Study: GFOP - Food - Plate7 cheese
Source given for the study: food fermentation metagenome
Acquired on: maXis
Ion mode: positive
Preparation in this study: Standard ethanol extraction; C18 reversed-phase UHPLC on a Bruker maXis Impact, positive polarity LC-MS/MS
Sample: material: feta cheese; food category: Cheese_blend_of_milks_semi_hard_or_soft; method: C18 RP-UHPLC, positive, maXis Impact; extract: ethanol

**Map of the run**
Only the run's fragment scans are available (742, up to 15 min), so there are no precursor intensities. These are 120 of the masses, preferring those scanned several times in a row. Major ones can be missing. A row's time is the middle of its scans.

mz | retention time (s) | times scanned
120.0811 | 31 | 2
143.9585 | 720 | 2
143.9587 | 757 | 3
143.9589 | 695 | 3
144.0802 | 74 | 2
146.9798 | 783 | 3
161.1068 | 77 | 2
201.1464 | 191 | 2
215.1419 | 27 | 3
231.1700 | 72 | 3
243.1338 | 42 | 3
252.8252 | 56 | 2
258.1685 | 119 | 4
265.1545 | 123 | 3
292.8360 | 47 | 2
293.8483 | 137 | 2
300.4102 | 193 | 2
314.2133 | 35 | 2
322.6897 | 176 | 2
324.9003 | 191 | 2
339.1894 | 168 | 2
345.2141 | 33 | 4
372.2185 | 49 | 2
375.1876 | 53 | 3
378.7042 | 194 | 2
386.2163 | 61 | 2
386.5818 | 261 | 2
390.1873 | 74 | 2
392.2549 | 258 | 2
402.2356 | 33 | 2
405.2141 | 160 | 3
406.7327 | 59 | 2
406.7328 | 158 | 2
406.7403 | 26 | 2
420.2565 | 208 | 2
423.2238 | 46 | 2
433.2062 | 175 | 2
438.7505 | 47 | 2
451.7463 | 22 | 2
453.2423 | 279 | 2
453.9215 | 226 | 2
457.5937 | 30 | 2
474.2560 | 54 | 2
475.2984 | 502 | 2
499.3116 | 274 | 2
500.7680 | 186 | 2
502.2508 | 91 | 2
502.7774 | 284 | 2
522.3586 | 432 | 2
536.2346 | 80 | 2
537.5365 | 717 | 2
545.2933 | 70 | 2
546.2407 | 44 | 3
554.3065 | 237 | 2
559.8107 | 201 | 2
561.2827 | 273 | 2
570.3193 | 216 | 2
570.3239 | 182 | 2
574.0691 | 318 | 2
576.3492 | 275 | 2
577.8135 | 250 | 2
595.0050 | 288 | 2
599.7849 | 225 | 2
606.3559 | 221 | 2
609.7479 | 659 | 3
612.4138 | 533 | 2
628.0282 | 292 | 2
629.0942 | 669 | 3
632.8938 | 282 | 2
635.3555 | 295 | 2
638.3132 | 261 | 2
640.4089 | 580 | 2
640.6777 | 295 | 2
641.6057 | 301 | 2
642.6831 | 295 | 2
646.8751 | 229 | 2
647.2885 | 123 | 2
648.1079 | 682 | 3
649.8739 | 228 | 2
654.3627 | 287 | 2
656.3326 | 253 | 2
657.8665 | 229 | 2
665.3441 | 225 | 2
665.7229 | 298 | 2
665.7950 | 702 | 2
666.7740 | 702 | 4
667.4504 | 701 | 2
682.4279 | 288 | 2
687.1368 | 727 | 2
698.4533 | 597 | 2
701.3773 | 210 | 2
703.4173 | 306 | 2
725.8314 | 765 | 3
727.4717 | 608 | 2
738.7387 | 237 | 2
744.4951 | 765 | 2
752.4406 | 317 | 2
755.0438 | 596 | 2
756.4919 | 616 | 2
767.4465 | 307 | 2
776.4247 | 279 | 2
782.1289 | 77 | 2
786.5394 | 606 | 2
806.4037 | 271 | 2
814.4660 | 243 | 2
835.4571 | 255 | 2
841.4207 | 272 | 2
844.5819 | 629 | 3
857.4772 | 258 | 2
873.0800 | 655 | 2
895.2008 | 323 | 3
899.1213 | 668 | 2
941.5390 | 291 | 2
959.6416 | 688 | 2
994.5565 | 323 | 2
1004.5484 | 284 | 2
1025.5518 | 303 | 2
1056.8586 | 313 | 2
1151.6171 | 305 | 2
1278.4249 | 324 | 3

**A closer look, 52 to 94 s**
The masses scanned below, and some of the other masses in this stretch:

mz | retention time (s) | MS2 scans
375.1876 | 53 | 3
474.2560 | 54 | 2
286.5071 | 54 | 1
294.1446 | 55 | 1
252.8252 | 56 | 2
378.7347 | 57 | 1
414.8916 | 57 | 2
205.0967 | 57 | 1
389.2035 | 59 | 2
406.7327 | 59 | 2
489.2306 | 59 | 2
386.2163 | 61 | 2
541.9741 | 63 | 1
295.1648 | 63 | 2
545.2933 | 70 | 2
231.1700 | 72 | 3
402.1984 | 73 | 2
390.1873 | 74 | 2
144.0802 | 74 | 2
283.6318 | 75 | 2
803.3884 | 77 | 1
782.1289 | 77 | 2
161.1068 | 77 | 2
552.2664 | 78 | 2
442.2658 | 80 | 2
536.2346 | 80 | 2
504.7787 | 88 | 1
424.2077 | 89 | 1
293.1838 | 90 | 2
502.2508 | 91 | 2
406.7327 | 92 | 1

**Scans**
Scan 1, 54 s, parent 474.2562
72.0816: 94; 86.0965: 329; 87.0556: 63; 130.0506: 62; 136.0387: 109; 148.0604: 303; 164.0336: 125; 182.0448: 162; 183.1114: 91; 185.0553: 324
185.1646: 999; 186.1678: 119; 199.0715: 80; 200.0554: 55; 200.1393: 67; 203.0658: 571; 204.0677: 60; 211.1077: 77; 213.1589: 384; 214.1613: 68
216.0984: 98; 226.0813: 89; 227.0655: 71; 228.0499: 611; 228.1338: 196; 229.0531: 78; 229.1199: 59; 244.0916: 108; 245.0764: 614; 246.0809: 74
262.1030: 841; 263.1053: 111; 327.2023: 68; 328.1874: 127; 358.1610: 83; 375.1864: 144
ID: Ion C20H36N5O8+, likely [M+H]+ of C20H35N5O8; structure open. Likely class: Polypeptides.
Assigned peaks: 375.1864: C15H27N4O7+ loss of C5H9NO | 358.1610: C15H24N3O7+ | 262.1030: C9H16N3O6+ | 245.0764: C9H13N2O6+ | 244.0916: C9H14N3O5+ | 228.1338: C10H18N3O3+ | 227.0655: C9H11N2O5+ | 226.0813: C9H12N3O4+ | 216.0984: C8H14N3O4+ | 213.1589: C11H21N2O2+ | 211.1077: C10H15N2O3+ | 203.0658: C7H11N2O5+ | 200.1393: C9H18N3O2+ | 199.0715: C8H11N2O4+ | 185.1646: C10H21N2O+ | 185.0553: C7H9N2O4+ | 164.0336: C8H6NO3+ | 148.0604: C5H10NO4+ | 136.0387: C7H6NO2+ | 87.0556: C3H7N2O+ | 86.0965: C5H12N+

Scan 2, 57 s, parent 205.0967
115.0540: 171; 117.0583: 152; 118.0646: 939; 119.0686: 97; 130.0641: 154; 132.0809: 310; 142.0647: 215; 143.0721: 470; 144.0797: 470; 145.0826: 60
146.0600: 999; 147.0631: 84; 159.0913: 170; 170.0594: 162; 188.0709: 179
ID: Putatively Tryptophan (C11H12N2O2, [M+H]+): NC(Cc1c[nH]c2ccccc12)C(=O)O. Belongs to Organoheterocyclic compounds > Indoles and derivatives.
Assigned peaks: 188.0709: C11H10NO2+ loss of NH3 | 170.0594: C11H8NO+ loss of H2O + NH3 | 159.0913: C10H11N2+ tryptophan immonium | 146.0600: C9H8NO+ loss of C2H5NO | 144.0797: C10H10N+ loss of CH3NO2 | 143.0721: C10H9N+• | 142.0647: C10H8N+ loss of CH5NO2 | 132.0809: C9H10N+ (*Cc1c[nH]c2ccccc12) | 130.0641: C9H8N+ indolylmethyl (quinolinium) | 118.0646: C8H8N+ (*c1c[nH]c2ccccc12) | 115.0540: C9H7+ loss of C2H6N2O2

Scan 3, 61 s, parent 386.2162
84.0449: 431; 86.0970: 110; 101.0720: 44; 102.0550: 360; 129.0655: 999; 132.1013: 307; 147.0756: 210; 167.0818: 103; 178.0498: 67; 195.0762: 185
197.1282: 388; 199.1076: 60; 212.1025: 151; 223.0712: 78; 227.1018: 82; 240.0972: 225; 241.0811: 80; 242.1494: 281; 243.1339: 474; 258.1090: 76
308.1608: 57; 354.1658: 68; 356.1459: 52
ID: Low-mass fragments fit 147.0756 C5H11N2O3+, 129.0655 C5H9N2O2+, 102.0550 C4H8NO2+, 86.0970 C5H12N+, 84.0449 C4H6NO+.

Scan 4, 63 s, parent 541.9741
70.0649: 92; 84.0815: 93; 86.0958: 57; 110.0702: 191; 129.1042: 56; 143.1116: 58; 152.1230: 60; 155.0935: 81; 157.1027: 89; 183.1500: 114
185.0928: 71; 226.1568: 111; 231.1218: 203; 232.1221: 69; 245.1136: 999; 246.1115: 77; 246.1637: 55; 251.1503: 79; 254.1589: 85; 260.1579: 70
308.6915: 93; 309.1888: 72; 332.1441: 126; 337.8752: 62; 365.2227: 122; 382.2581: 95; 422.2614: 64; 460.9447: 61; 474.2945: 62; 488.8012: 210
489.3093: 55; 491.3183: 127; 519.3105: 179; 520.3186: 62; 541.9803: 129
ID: Low-mass fragments fit 110.0702 C5H8N3+, 86.0958 C5H12N+, 84.0815 C5H10N+, 70.0649 C4H8N+.

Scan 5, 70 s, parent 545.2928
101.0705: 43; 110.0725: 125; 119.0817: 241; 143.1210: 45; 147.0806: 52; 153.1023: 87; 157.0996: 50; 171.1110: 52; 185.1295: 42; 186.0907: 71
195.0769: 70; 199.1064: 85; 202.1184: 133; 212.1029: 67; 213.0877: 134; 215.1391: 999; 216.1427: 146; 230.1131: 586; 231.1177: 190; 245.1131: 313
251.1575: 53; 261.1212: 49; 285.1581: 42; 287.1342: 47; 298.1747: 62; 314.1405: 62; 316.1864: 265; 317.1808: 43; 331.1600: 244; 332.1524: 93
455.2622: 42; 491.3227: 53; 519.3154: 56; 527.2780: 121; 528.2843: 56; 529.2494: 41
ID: Ion C23H41N6O9+, likely [M+H]+ of C23H40N6O9; structure open. Likely class: Carboxylic acids and derivatives.
Assigned peaks: 455.2622: C20H35N6O6+ loss of C3H6O3 | 331.1600: C13H23N4O6+ | 317.1808: C13H25N4O5+ | 316.1864: C14H26N3O5+ | 298.1747: C14H24N3O4+ | 285.1581: C17H21N2O2+ | 230.1131: C9H16N3O4+ | 215.1391: C10H19N2O3+ | 212.1029: C9H14N3O3+ | 202.1184: C8H16N3O3+ | 199.1064: C9H15N2O3+ | 195.0769: C9H11N2O3+ | 186.0907: C12H12NO+ | 153.1023: C8H13N2O+ | 147.0806: C10H11O+ | 119.0817: C4H11N2O2+ | 101.0705: C4H9N2O+
Ranked candidates for C23H40N6O9 [M+H]+: CC(C)C(NC(=O)C1CCCN1C(=O)C(NC(=O)C(CCC(N)=O)NC(=O)C(N)C(C)O)C(C)O)C(=O)O (in silico) (22%) | other (78%)

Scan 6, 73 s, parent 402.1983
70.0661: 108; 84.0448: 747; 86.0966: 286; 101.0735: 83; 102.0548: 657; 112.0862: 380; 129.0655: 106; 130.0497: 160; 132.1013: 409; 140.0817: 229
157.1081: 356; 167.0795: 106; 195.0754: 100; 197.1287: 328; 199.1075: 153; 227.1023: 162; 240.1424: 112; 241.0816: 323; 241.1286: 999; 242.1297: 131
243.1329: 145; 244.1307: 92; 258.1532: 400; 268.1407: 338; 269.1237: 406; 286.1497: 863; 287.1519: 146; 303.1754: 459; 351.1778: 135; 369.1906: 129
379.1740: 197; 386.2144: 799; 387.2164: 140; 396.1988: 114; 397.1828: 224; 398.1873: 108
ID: Low-mass fragments fit 130.0497 C5H8NO3+, 129.0655 C5H9N2O2+, 112.0862 C5H10N3+, 102.0548 C4H8NO2+, 86.0966 C5H12N+, 84.0448 C4H6NO+.

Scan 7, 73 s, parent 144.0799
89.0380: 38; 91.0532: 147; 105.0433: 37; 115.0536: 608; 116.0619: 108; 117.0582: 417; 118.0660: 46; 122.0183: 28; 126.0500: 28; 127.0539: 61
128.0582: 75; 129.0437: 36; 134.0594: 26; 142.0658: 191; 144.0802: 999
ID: Composition C10H10N+; not identified further. Likely class: Indoles and derivatives.
Assigned peaks: 144.0802: C10H10N+ precursor | 127.0539: C10H7+ loss of NH3 | 116.0619: C9H8+• | 115.0536: C9H7+ loss of CH3N | 91.0532: C7H7+ loss of C3H3N | 89.0380: C7H5+ loss of C3H5N

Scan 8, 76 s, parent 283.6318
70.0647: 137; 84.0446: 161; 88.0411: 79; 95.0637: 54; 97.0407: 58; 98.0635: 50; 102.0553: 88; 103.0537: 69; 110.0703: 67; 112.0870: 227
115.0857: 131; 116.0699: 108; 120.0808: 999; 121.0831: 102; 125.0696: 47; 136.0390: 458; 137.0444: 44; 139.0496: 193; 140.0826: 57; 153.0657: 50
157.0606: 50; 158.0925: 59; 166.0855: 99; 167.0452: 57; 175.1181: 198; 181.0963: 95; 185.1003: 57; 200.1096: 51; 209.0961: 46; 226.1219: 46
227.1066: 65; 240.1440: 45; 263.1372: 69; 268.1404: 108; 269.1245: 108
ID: Low-mass fragments fit 70.0647 C4H8N+.

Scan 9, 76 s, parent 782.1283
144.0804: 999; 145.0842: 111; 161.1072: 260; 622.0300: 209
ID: Low-mass fragments fit 161.1072 C10H13N2+, 144.0804 C10H10N+.

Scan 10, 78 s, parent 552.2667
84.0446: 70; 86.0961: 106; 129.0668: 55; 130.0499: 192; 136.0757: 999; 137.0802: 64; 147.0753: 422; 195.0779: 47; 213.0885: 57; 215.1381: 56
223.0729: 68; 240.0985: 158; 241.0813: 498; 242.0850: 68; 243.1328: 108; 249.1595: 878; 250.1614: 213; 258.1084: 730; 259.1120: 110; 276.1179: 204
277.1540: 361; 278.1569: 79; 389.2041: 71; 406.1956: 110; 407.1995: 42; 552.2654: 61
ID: Ion C25H38N5O9+, likely [M+H]+ of C25H37N5O9; structure open. Likely class: Polypeptides.
Assigned peaks: 552.2654: C25H38N5O9+ precursor | 406.1956: C20H28N3O6+ | 277.1540: C15H21N2O3+ | 276.1179: C10H18N3O6+ | 258.1084: C10H16N3O5+ | 249.1595: C14H21N2O2+ | 243.1328: C11H19N2O4+ | 241.0813: C10H13N2O5+ | 215.1381: C10H19N2O3+ | 147.0753: C5H11N2O3+ | 136.0757: C8H10NO+ | 130.0499: C5H8NO3+ | 86.0961: C5H12N+ | 84.0446: C4H6NO+
Ranked candidates for C25H37N5O9 [M+H]+: CC(C)CC(NC(=O)C(N)Cc1ccc(O)cc1)C(=O)NC(CCC(=O)O)C(=O)NC(CCC(N)=O)C(=O)O (in silico) (7%) | CCC(C)C(NC(=O)C(N)Cc1ccc(O)cc1)C(=O)NC(CCC(=O)O)C(=O)NC(CCC(N)=O)C(=O)O (in silico) (3%) | other (90%)

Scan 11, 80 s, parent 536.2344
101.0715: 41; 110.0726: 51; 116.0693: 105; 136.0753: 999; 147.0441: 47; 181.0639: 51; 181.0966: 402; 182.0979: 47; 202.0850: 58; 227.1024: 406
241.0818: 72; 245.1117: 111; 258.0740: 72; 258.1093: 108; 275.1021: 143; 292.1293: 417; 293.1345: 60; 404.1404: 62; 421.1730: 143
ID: Ion C24H34N5O9+, likely [M+H]+ of C24H33N5O9; structure open.
Assigned peaks: 404.1404: C14H22N5O9+ | 292.1293: C14H18N3O4+ | 275.1021: C14H15N2O4+ | 245.1117: C10H17N2O5+ | 241.0818: C10H13N2O5+ | 227.1024: C10H15N2O4+ | 202.0850: C12H12NO2+ | 181.0966: C9H13N2O2+ | 181.0639: C13H9O+ | 147.0441: C9H7O2+ | 136.0753: C8H10NO+ | 101.0715: C4H9N2O+
Ranked candidates for C24H33N5O9 [M+H]+: NC(=O)CCC(NC(=O)C(N)Cc1ccc(O)cc1)C(=O)NC(CCC(=O)O)C(=O)N1CCCC1C(=O)O (in silico) (23%) | other (77%)

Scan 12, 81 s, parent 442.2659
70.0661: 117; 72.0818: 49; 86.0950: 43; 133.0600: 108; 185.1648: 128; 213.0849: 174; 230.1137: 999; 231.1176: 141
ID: Ion C20H36N5O6+, likely [M+H]+ of C20H35N5O6; structure open.
Assigned peaks: 230.1137: C9H16N3O4+ | 213.0849: C7H11N5O3+• | 185.1648: C10H21N2O+ | 133.0600: C4H9N2O3+
Ranked candidates for C20H35N5O6 [M+H]+: CCC(C)C(N)C(=O)NC(C(=O)N1CCCC1C(=O)NC(CC(N)=O)C(=O)O)C(C)C (in silico) (10%) | CC(C)CC(N)C(=O)NC(C(=O)N1CCCC1C(=O)NC(CC(N)=O)C(=O)O)C(C)C (in silico) (7%) | other (83%)

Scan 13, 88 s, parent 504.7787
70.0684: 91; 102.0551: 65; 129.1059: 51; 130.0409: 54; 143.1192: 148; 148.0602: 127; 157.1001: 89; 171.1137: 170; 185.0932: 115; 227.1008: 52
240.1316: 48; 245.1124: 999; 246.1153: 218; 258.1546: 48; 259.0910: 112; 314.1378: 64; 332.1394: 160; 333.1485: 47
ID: Low-mass fragments fit 157.1001 C12H13+, 102.0551 C4H8NO2+.

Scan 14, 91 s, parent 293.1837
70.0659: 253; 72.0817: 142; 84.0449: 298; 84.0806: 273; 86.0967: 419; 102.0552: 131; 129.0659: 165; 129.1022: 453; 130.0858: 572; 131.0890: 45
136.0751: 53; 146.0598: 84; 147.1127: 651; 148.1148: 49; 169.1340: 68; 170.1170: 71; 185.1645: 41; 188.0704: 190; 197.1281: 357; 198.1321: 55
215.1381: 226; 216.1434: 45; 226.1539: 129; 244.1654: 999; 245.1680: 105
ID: Low-mass fragments fit 169.1340 C9H17N2O+, 129.1022 C6H13N2O+, 102.0552 C4H8NO2+, 86.0967 C5H12N+, 84.0806 C5H10N+, 84.0449 C4H6NO+, 70.0659 C4H8N+.

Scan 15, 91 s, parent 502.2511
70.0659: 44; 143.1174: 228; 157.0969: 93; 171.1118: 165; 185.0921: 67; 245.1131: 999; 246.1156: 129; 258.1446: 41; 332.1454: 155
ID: Ion C21H36N5O9+, likely [M+H]+ of C21H35N5O9; structure open. Likely class: Polypeptides.
Assigned peaks: 332.1454: C13H22N3O7+ | 258.1446: C11H20N3O4+ | 245.1131: C10H17N2O5+ | 185.0921: C8H13N2O3+ | 171.1118: C8H15N2O2+ | 157.0969: C7H13N2O2+ | 143.1174: C7H15N2O+ | 70.0659: C4H8N+

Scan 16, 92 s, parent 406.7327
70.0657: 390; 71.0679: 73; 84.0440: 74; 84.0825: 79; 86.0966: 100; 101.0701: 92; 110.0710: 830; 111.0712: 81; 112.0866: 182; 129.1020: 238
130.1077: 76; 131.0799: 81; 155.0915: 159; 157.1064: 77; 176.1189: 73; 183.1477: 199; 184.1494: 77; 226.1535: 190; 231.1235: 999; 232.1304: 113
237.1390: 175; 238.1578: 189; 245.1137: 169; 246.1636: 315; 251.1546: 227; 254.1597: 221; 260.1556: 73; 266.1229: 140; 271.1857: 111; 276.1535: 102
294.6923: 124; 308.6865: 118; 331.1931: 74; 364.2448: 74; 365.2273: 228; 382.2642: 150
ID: Low-mass fragments fit 155.0915 C6H11N4O+, 101.0701 C4H9N2O+, 86.0966 C5H12N+, 84.0440 C4H6NO+, 70.0657 C4H8N+.

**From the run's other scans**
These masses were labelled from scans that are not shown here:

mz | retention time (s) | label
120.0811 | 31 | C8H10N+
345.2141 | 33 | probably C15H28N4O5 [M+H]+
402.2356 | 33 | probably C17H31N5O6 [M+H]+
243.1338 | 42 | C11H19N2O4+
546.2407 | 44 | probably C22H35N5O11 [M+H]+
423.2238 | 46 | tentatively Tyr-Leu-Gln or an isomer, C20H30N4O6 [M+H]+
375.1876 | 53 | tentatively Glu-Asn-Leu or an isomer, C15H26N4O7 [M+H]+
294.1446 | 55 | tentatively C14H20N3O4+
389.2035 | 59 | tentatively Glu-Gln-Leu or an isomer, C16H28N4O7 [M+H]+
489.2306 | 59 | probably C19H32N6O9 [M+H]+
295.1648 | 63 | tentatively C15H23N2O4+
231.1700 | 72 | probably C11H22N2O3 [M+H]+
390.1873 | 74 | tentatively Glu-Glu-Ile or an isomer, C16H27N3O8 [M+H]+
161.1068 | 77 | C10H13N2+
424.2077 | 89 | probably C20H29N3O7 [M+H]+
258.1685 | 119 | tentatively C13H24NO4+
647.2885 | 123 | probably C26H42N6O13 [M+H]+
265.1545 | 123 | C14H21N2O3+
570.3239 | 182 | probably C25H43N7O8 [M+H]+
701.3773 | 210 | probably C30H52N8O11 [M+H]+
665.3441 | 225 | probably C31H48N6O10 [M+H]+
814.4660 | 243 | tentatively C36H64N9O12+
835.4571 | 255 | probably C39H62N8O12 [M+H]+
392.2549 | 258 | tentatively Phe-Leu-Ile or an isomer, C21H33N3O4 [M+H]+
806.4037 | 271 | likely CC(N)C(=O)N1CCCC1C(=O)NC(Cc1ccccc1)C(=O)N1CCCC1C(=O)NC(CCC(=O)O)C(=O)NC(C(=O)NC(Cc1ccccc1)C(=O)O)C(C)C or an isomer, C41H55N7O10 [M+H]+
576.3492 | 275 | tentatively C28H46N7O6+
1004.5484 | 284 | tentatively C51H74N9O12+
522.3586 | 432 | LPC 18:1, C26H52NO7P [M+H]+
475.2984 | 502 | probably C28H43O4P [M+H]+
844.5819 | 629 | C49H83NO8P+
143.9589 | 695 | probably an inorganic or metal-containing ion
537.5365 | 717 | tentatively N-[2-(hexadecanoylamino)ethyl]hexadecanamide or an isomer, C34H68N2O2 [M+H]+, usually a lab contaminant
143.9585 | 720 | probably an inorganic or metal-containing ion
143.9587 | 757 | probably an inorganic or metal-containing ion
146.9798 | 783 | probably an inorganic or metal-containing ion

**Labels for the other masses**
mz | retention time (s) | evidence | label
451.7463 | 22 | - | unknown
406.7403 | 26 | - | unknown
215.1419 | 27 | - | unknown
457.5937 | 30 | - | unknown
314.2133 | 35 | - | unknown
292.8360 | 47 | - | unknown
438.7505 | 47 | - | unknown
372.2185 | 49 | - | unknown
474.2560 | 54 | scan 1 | probably C20H35N5O8 [M+H]+
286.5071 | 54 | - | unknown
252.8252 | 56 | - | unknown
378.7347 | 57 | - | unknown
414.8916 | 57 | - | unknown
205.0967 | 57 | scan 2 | putatively Tryptophan, C11H12N2O2 [M+H]+
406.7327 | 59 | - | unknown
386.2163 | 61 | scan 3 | unknown
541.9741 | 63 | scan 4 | unknown
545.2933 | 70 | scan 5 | probably C23H40N6O9 [M+H]+
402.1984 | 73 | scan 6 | unknown
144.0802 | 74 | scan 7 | C10H10N+
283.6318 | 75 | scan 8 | unknown
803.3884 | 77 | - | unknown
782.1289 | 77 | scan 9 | unknown
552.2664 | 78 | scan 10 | probably C25H37N5O9 [M+H]+
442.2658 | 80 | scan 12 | probably C20H35N5O6 [M+H]+
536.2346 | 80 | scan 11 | probably C24H33N5O9 [M+H]+
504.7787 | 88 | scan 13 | unknown
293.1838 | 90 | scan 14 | unknown
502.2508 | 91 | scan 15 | probably C21H35N5O9 [M+H]+
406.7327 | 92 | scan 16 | unknown
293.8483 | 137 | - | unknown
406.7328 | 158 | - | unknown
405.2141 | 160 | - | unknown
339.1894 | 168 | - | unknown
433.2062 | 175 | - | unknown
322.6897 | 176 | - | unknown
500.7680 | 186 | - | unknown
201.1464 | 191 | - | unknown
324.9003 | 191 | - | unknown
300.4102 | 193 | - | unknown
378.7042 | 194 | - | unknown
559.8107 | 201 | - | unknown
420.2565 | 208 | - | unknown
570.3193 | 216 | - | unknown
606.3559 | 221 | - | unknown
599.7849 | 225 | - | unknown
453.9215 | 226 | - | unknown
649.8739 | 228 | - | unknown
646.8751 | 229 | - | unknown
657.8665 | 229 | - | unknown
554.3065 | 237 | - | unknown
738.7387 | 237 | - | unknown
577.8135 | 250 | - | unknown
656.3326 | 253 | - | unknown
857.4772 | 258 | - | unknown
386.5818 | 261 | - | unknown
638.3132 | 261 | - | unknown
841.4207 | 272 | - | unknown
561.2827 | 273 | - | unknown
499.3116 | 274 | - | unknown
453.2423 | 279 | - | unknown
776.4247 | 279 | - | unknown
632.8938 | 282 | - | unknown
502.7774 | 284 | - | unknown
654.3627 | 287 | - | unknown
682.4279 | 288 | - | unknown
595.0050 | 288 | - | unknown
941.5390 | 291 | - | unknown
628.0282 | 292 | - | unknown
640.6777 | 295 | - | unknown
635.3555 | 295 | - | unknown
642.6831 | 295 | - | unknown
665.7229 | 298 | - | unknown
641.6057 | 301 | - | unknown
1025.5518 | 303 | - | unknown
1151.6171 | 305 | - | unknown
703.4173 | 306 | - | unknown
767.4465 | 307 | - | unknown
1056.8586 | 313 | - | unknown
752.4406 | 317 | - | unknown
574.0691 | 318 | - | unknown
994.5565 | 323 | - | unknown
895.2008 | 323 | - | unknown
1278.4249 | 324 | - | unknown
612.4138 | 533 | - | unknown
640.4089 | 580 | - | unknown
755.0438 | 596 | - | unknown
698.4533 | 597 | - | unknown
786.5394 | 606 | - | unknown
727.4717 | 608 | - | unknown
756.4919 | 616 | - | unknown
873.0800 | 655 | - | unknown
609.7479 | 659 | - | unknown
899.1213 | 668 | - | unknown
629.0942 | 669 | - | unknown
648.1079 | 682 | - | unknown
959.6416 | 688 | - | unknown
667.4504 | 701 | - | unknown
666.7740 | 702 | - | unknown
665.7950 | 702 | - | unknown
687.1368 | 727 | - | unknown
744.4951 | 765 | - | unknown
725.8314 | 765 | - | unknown